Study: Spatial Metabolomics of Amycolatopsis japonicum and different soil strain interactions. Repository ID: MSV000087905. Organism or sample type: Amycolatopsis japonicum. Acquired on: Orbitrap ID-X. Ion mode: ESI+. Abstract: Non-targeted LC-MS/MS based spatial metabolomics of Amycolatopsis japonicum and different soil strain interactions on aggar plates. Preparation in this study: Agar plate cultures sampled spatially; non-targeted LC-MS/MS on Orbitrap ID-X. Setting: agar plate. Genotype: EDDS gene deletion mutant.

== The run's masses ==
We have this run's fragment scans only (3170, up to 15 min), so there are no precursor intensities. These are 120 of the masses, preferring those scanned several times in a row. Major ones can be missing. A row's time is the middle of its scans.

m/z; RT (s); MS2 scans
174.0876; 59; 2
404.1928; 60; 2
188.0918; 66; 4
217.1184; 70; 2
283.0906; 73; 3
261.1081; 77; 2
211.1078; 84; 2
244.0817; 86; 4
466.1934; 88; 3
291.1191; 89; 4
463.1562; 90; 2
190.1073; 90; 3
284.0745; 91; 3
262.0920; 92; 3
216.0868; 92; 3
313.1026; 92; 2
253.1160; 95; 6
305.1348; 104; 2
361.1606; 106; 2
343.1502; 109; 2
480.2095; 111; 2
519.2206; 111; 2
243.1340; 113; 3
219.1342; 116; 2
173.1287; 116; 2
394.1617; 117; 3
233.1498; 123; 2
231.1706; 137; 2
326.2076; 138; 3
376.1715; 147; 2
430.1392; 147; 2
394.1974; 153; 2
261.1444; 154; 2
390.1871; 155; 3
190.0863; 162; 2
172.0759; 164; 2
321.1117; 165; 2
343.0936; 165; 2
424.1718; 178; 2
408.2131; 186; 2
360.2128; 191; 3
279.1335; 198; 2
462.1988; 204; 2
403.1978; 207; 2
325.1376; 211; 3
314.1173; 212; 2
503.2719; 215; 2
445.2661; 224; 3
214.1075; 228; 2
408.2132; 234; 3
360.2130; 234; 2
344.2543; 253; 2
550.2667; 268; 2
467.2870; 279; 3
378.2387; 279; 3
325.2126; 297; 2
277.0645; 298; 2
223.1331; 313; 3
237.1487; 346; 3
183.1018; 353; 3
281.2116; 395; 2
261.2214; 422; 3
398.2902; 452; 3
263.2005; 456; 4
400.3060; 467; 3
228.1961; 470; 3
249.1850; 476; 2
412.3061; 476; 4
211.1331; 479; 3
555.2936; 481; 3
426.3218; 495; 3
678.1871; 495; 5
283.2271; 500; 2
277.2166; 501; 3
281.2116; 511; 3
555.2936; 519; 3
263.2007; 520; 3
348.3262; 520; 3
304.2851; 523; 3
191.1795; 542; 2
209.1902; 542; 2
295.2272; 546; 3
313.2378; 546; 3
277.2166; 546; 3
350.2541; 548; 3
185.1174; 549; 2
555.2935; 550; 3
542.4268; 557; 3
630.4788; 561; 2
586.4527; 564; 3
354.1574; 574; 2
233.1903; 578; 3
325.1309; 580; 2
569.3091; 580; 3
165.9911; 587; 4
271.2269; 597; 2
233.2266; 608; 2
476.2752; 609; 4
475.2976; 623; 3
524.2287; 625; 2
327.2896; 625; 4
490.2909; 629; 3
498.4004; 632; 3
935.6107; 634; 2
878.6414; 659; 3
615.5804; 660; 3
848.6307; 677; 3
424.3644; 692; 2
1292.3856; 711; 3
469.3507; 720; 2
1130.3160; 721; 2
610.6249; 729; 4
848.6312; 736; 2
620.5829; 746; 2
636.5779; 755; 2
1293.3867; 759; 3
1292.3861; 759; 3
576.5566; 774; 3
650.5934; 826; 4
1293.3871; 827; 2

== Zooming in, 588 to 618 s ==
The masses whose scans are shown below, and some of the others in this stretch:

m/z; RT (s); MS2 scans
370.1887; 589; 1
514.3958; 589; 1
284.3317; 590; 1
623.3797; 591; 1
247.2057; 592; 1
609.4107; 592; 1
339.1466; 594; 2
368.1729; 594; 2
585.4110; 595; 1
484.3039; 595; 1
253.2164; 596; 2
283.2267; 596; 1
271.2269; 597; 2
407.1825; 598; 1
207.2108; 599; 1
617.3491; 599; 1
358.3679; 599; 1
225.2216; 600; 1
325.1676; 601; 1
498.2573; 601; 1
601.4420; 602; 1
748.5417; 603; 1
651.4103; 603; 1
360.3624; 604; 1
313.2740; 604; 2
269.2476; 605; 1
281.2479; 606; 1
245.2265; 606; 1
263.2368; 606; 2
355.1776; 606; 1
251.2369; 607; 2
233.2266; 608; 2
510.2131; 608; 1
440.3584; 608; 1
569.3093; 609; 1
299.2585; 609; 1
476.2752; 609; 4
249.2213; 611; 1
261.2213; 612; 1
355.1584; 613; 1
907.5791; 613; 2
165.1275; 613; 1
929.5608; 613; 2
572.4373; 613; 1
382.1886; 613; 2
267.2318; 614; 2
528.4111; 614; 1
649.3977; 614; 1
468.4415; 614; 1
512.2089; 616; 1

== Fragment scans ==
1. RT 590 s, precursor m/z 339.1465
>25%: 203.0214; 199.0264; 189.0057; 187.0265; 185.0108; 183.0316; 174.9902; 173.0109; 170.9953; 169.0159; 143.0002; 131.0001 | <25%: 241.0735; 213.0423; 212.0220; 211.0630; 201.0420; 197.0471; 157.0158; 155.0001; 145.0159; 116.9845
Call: Reads as nickel adduct ion (NiC17H29O3+). Confidence 0.69.

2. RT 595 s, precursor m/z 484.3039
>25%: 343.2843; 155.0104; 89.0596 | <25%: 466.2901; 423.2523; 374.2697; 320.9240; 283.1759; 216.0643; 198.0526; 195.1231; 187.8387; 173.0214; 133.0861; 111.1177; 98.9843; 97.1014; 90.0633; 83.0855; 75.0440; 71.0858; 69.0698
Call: Composition C22H47NO8P+; not identified further. Confidence 0.99.
Peak formulas, by exact mass:
- 343.2843 = C20H39O4+
- 198.0526 = C5H13NO5P+
- 173.0214 = C3H10O6P+
- 155.0104 = C3H8O5P+
- 133.0861 = C6H13O3+
- 98.9843 = H4O4P+
- 97.1014 = C7H13+
- 89.0596 = C4H9O2+
- 83.0855 = C6H11+
- 75.0440 = C3H7O2+
- 69.0698 = C5H9+

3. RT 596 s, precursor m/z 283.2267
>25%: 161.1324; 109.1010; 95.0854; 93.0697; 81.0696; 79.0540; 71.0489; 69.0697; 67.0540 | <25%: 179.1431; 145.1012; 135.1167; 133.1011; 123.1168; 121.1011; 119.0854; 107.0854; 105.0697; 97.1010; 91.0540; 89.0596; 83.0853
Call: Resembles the [M+H]+ spectrum of FA 18:2 (m/z 281.2475); the precursor differs by +O -CH2. That gives C17H30O3 ([M+H]+). The link is tentative.
Peak formulas, by exact mass:
- 145.1012 = C11H13+
- 135.1167 = C10H15+
- 133.1011 = C10H13+
- 123.1168 = C9H15+
- 121.1011 = C9H13+
- 119.0854 = C9H11+
- 109.1010 = C8H13+
- 107.0854 = C8H11+
- 105.0697 = C8H9+
- 97.1010 = C7H13+
- 95.0854 = C7H11+
- 93.0697 = C7H9+
- 91.0540 = C7H7+
- 83.0853 = C6H11+
- 81.0696 = C6H9+
- 79.0540 = C6H7+
- 71.0489 = C4H7O+
- 69.0697 = C5H9+
- 67.0540 = C5H7+

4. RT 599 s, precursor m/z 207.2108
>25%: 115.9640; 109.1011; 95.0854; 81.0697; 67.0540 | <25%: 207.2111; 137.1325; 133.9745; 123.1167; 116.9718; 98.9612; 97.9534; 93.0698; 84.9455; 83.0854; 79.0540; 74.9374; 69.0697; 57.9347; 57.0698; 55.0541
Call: Composition C15H27+; not identified further. Confidence 0.94.
Peak formulas, by exact mass:
- 207.2111 = C15H27+ (precursor)
- 123.1167 = C9H15+ (C6H12 lost)
- 109.1011 = C8H13+ (C7H14 lost)
- 95.0854 = C7H11+
- 81.0697 = C6H9+
- 79.0540 = C6H7+
- 69.0697 = C5H9+
- 67.0540 = C5H7+
- 57.0698 = C4H9+
- 55.0541 = C4H7+

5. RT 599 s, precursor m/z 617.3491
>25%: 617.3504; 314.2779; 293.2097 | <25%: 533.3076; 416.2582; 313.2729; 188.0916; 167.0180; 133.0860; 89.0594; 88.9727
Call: Ion formula probably C27H55NO12P+. The selected precursor is its M+1 isotope peak. Confidence 0.70.

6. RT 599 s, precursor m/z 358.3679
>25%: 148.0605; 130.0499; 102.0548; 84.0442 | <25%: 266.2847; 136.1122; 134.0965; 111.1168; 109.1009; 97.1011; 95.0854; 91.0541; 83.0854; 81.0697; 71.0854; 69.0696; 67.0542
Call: Composition C22H48NO2+; not identified further. A better scan would help confirm this. Much of the strong signal is not assigned to this ion.

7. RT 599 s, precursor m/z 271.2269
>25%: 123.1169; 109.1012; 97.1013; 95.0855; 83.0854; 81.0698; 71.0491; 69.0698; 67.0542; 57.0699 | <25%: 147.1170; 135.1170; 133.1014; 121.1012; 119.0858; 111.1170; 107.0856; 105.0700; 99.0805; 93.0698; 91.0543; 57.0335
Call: Composition C16H31O3+; not identified further. Confidence 1.00. Likely class: Fatty Acyls.
Peak formulas, by exact mass:
- 147.1170 = C11H15+
- 135.1170 = C10H15+
- 133.1014 = C10H13+
- 123.1169 = C9H15+
- 121.1012 = C9H13+
- 119.0858 = C9H11+
- 111.1170 = C8H15+
- 109.1012 = C8H13+
- 107.0856 = C8H11+
- 105.0700 = C8H9+
- 99.0805 = C6H11O+
- 97.1013 = C7H13+
- 95.0855 = C7H11+
- 93.0698 = C7H9+
- 91.0543 = C7H7+
- 83.0854 = C6H11+
- 81.0698 = C6H9+
- 71.0491 = C4H7O+
- 69.0698 = C5H9+
- 67.0542 = C5H7+
- 57.0699 = C4H9+
- 57.0335 = C3H5O+

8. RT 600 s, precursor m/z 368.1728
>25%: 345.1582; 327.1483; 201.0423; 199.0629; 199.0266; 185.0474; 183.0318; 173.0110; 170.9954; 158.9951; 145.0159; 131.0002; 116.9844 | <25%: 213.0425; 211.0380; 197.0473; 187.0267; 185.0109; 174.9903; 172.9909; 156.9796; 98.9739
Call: Likely metal adduct ion. Confidence 0.68.

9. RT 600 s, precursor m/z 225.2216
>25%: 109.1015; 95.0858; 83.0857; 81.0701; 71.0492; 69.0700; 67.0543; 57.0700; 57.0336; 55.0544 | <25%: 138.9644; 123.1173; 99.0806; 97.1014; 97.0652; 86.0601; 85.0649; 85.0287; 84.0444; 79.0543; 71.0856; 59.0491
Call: Composition C15H29O+; not identified further. Confidence 1.00.
Peak formulas, by exact mass:
- 123.1173 = C9H15+
- 109.1015 = C8H13+
- 99.0806 = C6H11O+
- 97.1014 = C7H13+
- 97.0652 = C6H9O+
- 95.0858 = C7H11+
- 85.0649 = C5H9O+
- 83.0857 = C6H11+
- 81.0701 = C6H9+
- 79.0543 = C6H7+
- 71.0856 = C5H11+
- 71.0492 = C4H7O+
- 69.0700 = C5H9+
- 67.0543 = C5H7+
- 59.0491 = C3H7O+
- 57.0700 = C4H9+
- 57.0336 = C3H5O+
- 55.0544 = C4H7+

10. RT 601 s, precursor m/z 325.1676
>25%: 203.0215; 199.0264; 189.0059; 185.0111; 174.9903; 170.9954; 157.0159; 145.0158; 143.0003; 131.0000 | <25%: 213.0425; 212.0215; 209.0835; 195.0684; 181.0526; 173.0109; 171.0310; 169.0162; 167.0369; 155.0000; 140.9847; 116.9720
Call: Reads as calcium adduct ion (CaC11H31N3O3S+). Confidence 0.53.

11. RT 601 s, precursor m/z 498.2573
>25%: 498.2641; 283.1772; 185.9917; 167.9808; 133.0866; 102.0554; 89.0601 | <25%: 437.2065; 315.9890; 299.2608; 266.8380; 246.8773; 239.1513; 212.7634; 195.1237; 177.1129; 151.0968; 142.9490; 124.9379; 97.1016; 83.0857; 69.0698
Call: By mass alone: 102.0554 C4H8NO2+, 97.1016 C7H13+, 89.0601 C4H9O2+, 83.0857 C6H11+, 69.0698 C5H9+. Often a marker: 89.0601 (polyethylene glycol unit); isomers are possible.

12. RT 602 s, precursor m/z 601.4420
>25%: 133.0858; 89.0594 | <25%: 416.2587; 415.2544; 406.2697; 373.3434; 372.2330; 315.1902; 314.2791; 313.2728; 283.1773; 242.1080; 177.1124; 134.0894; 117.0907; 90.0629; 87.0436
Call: By mass alone: 133.0858 C6H13O3+, 89.0594 C4H9O2+, 87.0436 C4H7O2+. Often a marker: 133.0858 (polyethylene glycol unit), 89.0594 (polyethylene glycol unit); isomers are possible.

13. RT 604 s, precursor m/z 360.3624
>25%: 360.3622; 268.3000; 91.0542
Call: [M]+ of C25H46N: Cetalkonium, CCCCCCCCCCCCCCCC[N+](C)(C)Cc1ccccc1, or an isomer much like it. Confidence 0.97. Likely class: Benzene and substituted derivatives.
Peak formulas, by exact mass:
- 360.3622 = C25H46N+ (precursor)
- 268.3000 = C18H38N+ (C7H8 lost)
- 91.0542 = C7H7+

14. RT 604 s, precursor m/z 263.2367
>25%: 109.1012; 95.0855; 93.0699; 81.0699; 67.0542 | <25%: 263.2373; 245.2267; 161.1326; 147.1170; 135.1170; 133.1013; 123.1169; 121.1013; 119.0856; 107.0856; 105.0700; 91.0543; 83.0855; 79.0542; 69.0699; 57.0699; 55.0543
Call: Composition C18H31O+; not identified further. Confidence 1.00. Likely class: Fatty Acyls.
Peak formulas, by exact mass:
- 263.2373 = C18H31O+ (precursor)
- 245.2267 = C18H29+ (H2O lost)
- 161.1326 = C12H17+
- 147.1170 = C11H15+
- 135.1170 = C10H15+
- 133.1013 = C10H13+
- 123.1169 = C9H15+
- 121.1013 = C9H13+
- 119.0856 = C9H11+
- 109.1012 = C8H13+
- 107.0856 = C8H11+
- 105.0700 = C8H9+
- 95.0855 = C7H11+
- 93.0699 = C7H9+
- 91.0543 = C7H7+
- 83.0855 = C6H11+
- 81.0699 = C6H9+
- 79.0542 = C6H7+
- 69.0699 = C5H9+
- 67.0542 = C5H7+
- 57.0699 = C4H9+
- 55.0543 = C4H7+

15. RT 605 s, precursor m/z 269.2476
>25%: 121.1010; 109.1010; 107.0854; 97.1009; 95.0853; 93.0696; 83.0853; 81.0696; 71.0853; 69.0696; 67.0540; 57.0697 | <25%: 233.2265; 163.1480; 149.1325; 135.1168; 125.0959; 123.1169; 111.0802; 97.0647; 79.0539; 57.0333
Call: Composition C17H33O2+; not identified further. Confidence 1.00. Likely class: Fatty Acyls.
Peak formulas, by exact mass:
- 233.2265 = C17H29+ (2 H2O lost)
- 135.1168 = C10H15+
- 125.0959 = C8H13O+
- 123.1169 = C9H15+
- 121.1010 = C9H13+
- 111.0802 = C7H11O+
- 109.1010 = C8H13+
- 107.0854 = C8H11+
- 97.1009 = C7H13+
- 97.0647 = C6H9O+
- 95.0853 = C7H11+
- 93.0696 = C7H9+
- 83.0853 = C6H11+
- 81.0696 = C6H9+
- 79.0539 = C6H7+
- 71.0853 = C5H11+
- 69.0696 = C5H9+
- 67.0540 = C5H7+
- 57.0697 = C4H9+
- 57.0333 = C3H5O+
Chance of each structure for C17H34O3 [M+H-H2O]+:
- methyl 7-hydroxyhexadecanoate, CCCCCCCCCC(O)CCCCCC(=O)OC 0.07
- methyl 10-hydroxyhexadecanoate, CCCCCCC(O)CCCCCCCCC(=O)OC 0.07
- methyl 8-hydroxyhexadecanoate, CCCCCCCCC(O)CCCCCCC(=O)OC 0.06
- methyl 6-hydroxyhexadecanoate, CCCCCCCCCCC(O)CCCCC(=O)OC 0.05
- methyl 9-hydroxyhexadecanoate, CCCCCCCC(O)CCCCCCCC(=O)OC 0.03
- not listed 0.72

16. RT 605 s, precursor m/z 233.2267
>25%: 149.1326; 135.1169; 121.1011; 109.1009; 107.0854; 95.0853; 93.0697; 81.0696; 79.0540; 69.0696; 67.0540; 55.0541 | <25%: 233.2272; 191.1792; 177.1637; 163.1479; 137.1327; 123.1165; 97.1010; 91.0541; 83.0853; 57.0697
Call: Composition C17H29+; not identified further. Confidence 1.00.
Peak formulas, by exact mass:
- 233.2272 = C17H29+ (precursor)
- 191.1792 = C14H23+ (C3H6 lost)
- 177.1637 = C13H21+ (C4H8 lost)
- 163.1479 = C12H19+ (C5H10 lost)
- 149.1326 = C11H17+ (C6H12 lost)
- 137.1327 = C10H17+ (C7H12 lost)
- 135.1169 = C10H15+ (C7H14 lost)
- 123.1165 = C9H15+
- 121.1011 = C9H13+
- 109.1009 = C8H13+
- 107.0854 = C8H11+
- 97.1010 = C7H13+
- 95.0853 = C7H11+
- 93.0697 = C7H9+
- 91.0541 = C7H7+
- 83.0853 = C6H11+
- 81.0696 = C6H9+
- 79.0540 = C6H7+
- 69.0696 = C5H9+
- 67.0540 = C5H7+
- 57.0697 = C4H9+
- 55.0541 = C4H7+

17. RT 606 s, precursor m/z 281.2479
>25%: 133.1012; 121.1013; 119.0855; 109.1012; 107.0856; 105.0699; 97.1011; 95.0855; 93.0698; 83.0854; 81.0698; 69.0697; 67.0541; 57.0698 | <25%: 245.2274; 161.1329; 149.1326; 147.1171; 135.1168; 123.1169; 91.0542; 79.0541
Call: C18H32O2, seen as [M+H]+: FA 18:2. Class: fatty acid.
Peak formulas, by exact mass:
- 149.1326 = C11H17+
- 147.1171 = C11H15+
- 135.1168 = C10H15+
- 133.1012 = C10H13+
- 123.1169 = C9H15+
- 121.1013 = C9H13+
- 119.0855 = C9H11+
- 109.1012 = C8H13+
- 107.0856 = C8H11+
- 105.0699 = C8H9+
- 97.1011 = C7H13+
- 95.0855 = C7H11+
- 93.0698 = C7H9+
- 91.0542 = C7H7+
- 83.0854 = C6H11+
- 81.0698 = C6H9+
- 79.0541 = C6H7+
- 69.0697 = C5H9+
- 67.0541 = C5H7+
- 57.0698 = C4H9+

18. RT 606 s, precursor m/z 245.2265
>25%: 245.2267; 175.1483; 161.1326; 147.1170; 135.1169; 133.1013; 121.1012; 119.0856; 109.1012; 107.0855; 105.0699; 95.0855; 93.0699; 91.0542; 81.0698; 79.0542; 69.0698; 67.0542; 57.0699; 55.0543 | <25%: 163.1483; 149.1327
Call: Appears at about the same time as scan 17, and the two masses fit one molecule, C18H32O2, as [M+H]+ there and [M+H-2H2O]+ here. That would make the ion C18H29+.
Peak formulas, by exact mass:
- 245.2267 = C18H29+ (precursor)
- 175.1483 = C13H19+ (C5H10 lost)
- 163.1483 = C12H19+ (C6H10 lost)
- 161.1326 = C12H17+ (C6H12 lost)
- 149.1327 = C11H17+ (C7H12 lost)
- 147.1170 = C11H15+ (C7H14 lost)
- 135.1169 = C10H15+
- 133.1013 = C10H13+
- 121.1012 = C9H13+
- 119.0856 = C9H11+
- 109.1012 = C8H13+
- 107.0855 = C8H11+
- 105.0699 = C8H9+
- 95.0855 = C7H11+
- 93.0699 = C7H9+
- 91.0542 = C7H7+
- 81.0698 = C6H9+
- 79.0542 = C6H7+
- 69.0698 = C5H9+
- 67.0542 = C5H7+
- 57.0699 = C4H9+
- 55.0543 = C4H7+

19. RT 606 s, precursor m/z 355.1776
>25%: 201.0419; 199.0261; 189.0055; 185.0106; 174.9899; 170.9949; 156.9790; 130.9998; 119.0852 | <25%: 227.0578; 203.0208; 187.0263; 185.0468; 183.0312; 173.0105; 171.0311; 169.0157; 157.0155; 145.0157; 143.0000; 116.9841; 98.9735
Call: By mass alone: 119.0852 C9H11+. Tentative formulas, best first: C17H28N2O4P+ 0.21.

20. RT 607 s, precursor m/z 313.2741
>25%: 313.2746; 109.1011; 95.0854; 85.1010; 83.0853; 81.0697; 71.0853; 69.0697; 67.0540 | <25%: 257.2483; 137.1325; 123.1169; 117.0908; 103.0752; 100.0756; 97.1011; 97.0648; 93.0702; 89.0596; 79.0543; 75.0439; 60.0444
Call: Composition C19H37O3+; not identified further. Confidence 1.00. Likely class: Glycerolipids.
Peak formulas, by exact mass:
- 313.2746 = C19H37O3+ (precursor)
- 137.1325 = C10H17+
- 123.1169 = C9H15+
- 117.0908 = C6H13O2+
- 109.1011 = C8H13+
- 103.0752 = C5H11O2+
- 97.1011 = C7H13+
- 95.0854 = C7H11+
- 93.0702 = C7H9+
- 85.1010 = C6H13+
- 83.0853 = C6H11+
- 81.0697 = C6H9+
- 79.0543 = C6H7+
- 75.0439 = C3H7O2+
- 71.0853 = C5H11+
- 69.0697 = C5H9+
- 67.0540 = C5H7+

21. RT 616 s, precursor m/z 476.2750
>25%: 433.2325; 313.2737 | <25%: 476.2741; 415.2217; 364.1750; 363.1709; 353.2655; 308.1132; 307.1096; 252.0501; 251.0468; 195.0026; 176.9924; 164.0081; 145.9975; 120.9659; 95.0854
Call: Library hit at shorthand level: LPE 16:0 | C21H44NO7P | [M+Na]+. The spectrum gives chain length, not branching or attachment site.
Peak formulas, by exact mass:
- 476.2741 = C21H44NNaO7P+ (precursor)
- 433.2325 = C19H39NaO7P+ (C2H5N lost)
- 415.2217 = C19H37NaO6P+ (C2H7NO lost)
- 353.2655 = C19H38NaO4+
- 313.2737 = C19H37O3+
- 195.0026 = C3H9NaO6P+
- 176.9924 = C3H7NaO5P+
- 164.0081 = C2H8NNaO4P+
- 145.9975 = C2H6NNaO3P+

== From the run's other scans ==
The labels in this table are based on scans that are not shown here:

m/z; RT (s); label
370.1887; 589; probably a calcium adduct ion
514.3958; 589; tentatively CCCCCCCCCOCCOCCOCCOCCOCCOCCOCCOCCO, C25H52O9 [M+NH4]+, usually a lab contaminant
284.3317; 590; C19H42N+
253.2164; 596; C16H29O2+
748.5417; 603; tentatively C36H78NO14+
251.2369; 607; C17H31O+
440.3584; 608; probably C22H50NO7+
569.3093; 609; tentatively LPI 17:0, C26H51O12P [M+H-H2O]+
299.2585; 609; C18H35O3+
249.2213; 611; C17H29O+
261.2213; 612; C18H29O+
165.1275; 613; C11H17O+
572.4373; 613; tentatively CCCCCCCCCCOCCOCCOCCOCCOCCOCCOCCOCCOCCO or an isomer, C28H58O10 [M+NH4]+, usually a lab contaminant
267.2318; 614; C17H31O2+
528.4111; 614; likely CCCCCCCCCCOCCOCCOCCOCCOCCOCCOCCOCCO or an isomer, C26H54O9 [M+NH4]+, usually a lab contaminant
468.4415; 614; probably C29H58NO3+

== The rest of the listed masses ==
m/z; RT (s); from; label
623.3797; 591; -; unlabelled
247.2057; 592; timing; probably [M+H-2H2O]+ of the molecule that gives 283.2267 (C17H30O3)
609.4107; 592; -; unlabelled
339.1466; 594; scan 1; probably a nickel adduct ion
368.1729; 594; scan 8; probably a metal adduct ion
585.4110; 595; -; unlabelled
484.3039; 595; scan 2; C22H47NO8P+
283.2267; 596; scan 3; probably C17H30O3 [M+H]+
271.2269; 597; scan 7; C16H31O3+
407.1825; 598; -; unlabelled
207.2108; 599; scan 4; C15H27+
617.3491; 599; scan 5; perhaps an isotope peak of C27H55NO12P+
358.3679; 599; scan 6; probably C22H48NO2+ (the spectrum may be mixed)
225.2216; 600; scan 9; C15H29O+
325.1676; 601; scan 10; probably a calcium adduct ion
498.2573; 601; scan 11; unlabelled
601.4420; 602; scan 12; unlabelled
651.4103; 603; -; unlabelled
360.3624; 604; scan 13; Cetalkonium or an isomer, C25H46N [M]+, usually a lab contaminant
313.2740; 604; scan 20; C19H37O3+
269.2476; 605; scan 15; C17H33O2+
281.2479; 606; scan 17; putatively FA 18:2, C18H32O2 [M+H]+
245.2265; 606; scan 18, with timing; probably [M+H-2H2O]+ of the molecule that gives 281.2479 (putatively FA 18:2)
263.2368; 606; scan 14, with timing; probably [M+H-H2O]+ of the molecule that gives 281.2479 (putatively FA 18:2)
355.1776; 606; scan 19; unlabelled
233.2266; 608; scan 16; C17H29+
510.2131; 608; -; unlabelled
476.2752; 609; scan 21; putatively LPE 16:0, C21H44NO7P [M+Na]+
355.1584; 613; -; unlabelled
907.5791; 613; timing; probably [2M+H]+ of the molecule that gives 476.2752 (putatively LPE 16:0)
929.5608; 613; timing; probably [2M+Na]+ of the molecule that gives 476.2752 (putatively LPE 16:0)
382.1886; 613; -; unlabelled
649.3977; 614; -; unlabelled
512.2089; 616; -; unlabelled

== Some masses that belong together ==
- At 596 s, 2 masses probably come from one molecule, C17H30O3: 283.2267 [M+H]+ and 247.2057 [M+H-2H2O]+.
- At 606 s, 3 masses probably come from one molecule, putatively FA 18:2 (C18H32O2): 281.2479 [M+H]+, 263.2368 [M+H-H2O]+ and 245.2265 [M+H-2H2O]+.
- At 609 s, 3 masses probably come from one molecule, putatively LPE 16:0 (C21H44NO7P): 476.2752 [M+Na]+, 907.5791 [2M+H]+ and 929.5608 [2M+Na]+.